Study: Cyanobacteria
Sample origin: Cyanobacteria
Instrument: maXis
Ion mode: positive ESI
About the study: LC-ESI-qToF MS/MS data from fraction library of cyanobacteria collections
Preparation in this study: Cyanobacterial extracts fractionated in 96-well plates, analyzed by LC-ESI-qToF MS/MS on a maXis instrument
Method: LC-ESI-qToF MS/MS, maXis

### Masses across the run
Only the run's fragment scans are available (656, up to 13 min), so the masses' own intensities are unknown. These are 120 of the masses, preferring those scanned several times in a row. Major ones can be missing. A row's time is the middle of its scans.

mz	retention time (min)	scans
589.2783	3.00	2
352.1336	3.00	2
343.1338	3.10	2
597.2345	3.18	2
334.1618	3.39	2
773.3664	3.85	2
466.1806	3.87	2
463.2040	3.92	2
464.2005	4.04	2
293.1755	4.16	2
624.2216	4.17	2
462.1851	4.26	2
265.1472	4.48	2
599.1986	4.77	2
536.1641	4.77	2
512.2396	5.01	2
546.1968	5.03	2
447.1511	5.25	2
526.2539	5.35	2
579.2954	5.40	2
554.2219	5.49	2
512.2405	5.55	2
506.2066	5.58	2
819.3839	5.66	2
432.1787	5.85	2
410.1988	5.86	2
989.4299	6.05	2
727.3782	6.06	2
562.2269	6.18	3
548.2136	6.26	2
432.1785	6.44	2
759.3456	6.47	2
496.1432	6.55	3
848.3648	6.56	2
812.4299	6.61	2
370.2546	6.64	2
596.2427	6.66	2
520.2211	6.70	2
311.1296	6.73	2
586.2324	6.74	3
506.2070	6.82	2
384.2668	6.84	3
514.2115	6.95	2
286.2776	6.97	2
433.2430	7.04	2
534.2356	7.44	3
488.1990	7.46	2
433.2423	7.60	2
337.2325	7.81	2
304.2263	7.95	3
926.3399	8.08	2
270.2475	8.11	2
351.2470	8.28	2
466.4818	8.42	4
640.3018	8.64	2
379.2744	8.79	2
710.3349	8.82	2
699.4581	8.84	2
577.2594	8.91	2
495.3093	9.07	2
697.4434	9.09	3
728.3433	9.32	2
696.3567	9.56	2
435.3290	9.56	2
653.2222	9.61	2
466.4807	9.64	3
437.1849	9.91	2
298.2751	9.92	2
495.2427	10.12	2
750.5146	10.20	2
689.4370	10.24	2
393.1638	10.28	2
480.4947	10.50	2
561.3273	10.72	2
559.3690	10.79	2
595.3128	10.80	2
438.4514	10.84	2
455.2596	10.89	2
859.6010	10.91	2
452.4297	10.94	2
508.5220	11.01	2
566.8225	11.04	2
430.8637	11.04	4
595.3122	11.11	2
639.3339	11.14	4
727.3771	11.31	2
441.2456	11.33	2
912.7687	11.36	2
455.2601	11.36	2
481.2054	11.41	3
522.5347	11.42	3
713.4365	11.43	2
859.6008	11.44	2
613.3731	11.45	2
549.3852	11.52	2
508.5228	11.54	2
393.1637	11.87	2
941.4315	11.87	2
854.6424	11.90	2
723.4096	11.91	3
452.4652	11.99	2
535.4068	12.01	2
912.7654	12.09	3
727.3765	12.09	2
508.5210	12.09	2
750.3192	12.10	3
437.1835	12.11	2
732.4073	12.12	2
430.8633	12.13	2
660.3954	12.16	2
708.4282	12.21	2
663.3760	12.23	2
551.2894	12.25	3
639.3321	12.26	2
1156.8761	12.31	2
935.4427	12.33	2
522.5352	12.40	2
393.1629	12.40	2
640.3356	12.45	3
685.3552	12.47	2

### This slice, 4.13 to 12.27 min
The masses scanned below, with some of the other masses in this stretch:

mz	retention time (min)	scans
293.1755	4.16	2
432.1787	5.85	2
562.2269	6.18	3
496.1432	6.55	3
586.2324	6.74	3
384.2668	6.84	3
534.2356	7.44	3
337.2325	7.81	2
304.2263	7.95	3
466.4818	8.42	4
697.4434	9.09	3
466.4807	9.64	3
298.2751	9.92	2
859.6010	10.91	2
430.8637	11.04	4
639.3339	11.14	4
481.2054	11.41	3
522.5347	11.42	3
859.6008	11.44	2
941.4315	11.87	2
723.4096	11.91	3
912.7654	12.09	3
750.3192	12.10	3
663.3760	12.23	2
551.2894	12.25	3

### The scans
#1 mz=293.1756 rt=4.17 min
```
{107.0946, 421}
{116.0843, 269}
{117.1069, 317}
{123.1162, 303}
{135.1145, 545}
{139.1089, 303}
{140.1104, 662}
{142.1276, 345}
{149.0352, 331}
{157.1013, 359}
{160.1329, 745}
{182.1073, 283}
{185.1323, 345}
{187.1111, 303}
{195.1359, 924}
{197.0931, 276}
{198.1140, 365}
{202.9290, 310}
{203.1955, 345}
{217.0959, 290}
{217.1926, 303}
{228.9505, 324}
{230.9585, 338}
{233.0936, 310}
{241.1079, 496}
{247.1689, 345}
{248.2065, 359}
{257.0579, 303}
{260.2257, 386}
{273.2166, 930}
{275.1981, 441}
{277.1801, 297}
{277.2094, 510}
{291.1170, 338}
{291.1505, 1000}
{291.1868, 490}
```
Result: Best ion formula, uncertain: C17H25O4+. A better scan would help confirm this.

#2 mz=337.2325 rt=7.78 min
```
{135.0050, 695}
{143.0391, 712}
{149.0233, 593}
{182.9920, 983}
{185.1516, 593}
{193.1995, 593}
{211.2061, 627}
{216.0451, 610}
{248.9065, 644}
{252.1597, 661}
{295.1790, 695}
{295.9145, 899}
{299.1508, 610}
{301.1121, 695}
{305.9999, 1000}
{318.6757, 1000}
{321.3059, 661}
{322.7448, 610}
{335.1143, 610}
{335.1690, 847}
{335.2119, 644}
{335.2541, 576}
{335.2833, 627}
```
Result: Best ion formula, uncertain: C18H34NaO4+. A better scan would help confirm this.

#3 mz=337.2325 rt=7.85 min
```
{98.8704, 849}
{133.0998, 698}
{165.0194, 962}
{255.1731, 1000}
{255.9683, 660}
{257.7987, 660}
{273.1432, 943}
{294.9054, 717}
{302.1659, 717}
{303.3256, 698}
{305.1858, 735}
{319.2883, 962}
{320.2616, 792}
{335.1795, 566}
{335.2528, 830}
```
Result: Best ion formula, uncertain: C18H34NaO4+. A better scan would help confirm this.

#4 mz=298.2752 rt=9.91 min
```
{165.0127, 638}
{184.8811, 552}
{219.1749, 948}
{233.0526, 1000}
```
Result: Best ion formula, uncertain: C18H36NO2+.

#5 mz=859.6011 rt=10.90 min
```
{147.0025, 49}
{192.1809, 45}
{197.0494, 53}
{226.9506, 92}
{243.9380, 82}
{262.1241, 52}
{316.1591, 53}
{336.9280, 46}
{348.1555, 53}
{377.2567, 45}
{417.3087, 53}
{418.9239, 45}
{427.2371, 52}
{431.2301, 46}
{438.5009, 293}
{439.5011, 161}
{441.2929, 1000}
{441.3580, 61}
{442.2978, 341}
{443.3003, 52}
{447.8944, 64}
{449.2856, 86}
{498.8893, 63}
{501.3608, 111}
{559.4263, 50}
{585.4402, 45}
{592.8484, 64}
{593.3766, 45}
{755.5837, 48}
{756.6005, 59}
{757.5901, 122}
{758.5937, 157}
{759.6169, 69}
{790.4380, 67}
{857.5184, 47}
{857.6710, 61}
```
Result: Composition C52H84NaO8+; not identified further. A better scan would help confirm this.
Peak assignments: 501.3608: C31H49O5+; 441.2929: C26H42NaO4+; 417.3087: C28H42NaO+; 377.2567: C19H37O7+

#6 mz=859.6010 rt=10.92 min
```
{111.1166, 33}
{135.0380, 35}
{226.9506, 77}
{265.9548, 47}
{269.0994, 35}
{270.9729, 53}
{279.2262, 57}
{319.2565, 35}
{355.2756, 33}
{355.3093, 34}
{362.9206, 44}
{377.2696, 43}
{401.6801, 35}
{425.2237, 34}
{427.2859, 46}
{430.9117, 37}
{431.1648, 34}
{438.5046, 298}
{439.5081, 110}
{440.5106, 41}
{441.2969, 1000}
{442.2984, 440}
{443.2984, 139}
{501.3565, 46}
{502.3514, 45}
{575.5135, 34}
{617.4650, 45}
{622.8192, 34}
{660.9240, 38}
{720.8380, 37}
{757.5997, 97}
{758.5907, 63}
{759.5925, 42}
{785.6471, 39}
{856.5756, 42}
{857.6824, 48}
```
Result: Composition C52H84NaO8+; not identified further. A better scan would help confirm this.
Peak assignments: 279.2262: C16H32NaO2+

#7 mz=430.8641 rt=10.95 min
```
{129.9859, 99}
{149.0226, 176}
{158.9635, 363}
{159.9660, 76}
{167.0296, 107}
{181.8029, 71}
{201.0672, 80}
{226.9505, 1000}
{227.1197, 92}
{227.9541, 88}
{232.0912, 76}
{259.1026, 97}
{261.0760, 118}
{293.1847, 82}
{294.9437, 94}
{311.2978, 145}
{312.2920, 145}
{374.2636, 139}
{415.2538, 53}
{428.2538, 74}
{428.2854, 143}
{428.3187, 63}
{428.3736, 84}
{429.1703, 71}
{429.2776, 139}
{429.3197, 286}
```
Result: Likely inorganic or metal-containing ion. A better scan would help confirm this.

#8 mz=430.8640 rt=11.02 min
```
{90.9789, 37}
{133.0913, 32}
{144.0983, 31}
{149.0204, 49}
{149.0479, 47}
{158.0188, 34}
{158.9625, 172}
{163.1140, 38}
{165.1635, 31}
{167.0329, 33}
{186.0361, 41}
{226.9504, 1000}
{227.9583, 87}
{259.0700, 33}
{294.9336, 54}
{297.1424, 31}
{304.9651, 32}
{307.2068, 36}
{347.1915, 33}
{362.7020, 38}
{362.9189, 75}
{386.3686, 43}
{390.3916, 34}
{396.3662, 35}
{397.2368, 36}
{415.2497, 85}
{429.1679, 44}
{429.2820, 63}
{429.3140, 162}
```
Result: Likely inorganic or metal-containing ion. A better scan would help confirm this.

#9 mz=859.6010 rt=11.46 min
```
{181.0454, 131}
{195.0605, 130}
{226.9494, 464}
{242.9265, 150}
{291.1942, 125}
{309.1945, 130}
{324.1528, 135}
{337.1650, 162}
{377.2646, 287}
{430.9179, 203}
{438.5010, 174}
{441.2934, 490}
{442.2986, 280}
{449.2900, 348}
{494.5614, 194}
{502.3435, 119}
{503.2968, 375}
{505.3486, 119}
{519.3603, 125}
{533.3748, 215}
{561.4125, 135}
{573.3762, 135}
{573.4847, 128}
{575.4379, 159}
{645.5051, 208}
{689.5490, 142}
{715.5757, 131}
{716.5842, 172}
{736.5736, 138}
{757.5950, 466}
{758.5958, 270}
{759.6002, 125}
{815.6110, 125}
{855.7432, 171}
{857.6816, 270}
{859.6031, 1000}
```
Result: [2M+Na]+ of C26H42O4; a weak lead is Diisononyl phthalate, CC(C)CCCCCCOC(=O)c1ccccc1C(=O)OCCCCCCC(C)C or something close to it. Another ion of the same compound would help confirm this.
Peak assignments: 859.6031: C52H84NaO8+ (precursor); 815.6110: C51H84NaO6+; 575.4379: C37H60NaO3+; 533.3748: C30H54NaO6+; 519.3603: C29H52NaO6+; 441.2934: C26H42NaO4+; 195.0605: C8H12NaO4+; 181.0454: C7H10NaO4+

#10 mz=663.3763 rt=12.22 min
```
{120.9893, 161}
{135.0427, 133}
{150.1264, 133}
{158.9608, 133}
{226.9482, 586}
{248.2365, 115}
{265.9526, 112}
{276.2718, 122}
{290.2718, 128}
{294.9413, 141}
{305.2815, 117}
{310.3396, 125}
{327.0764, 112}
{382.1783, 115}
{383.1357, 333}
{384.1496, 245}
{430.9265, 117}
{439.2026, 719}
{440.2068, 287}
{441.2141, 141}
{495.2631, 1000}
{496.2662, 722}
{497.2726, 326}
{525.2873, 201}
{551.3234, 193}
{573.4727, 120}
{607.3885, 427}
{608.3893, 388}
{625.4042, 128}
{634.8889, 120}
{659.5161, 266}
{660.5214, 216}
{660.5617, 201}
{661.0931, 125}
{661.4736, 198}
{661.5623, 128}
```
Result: Best ion formula, uncertain: C37H51N4O7+. The call may need more than this one scan.
Peak assignments: 607.3885: C35H51N4O5+; 525.2873: C31H41O7+; 496.2662: C29H38NO6+; 495.2631: C27H35N4O5+; 383.1357: C19H19N4O5+; 248.2365: C17H30N+; 150.1264: C10H16N+

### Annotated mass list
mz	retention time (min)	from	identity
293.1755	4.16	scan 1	tentatively C17H25O4+
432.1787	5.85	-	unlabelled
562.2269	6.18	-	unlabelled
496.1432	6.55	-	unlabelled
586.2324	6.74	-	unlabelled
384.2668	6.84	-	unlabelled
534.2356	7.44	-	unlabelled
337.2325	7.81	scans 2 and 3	tentatively C18H34NaO4+
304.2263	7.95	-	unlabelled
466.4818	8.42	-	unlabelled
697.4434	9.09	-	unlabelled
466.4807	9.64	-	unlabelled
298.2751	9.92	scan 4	tentatively C18H36NO2+
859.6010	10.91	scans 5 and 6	probably C52H84NaO8+
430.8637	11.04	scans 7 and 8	probably an inorganic or metal-containing ion
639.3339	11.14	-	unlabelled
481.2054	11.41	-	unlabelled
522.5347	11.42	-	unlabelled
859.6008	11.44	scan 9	tentatively Diisononyl phthalate or an isomer, C26H42O4 [2M+Na]+, usually a lab contaminant
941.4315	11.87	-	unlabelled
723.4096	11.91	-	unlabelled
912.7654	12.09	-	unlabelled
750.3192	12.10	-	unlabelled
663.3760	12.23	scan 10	tentatively C37H51N4O7+
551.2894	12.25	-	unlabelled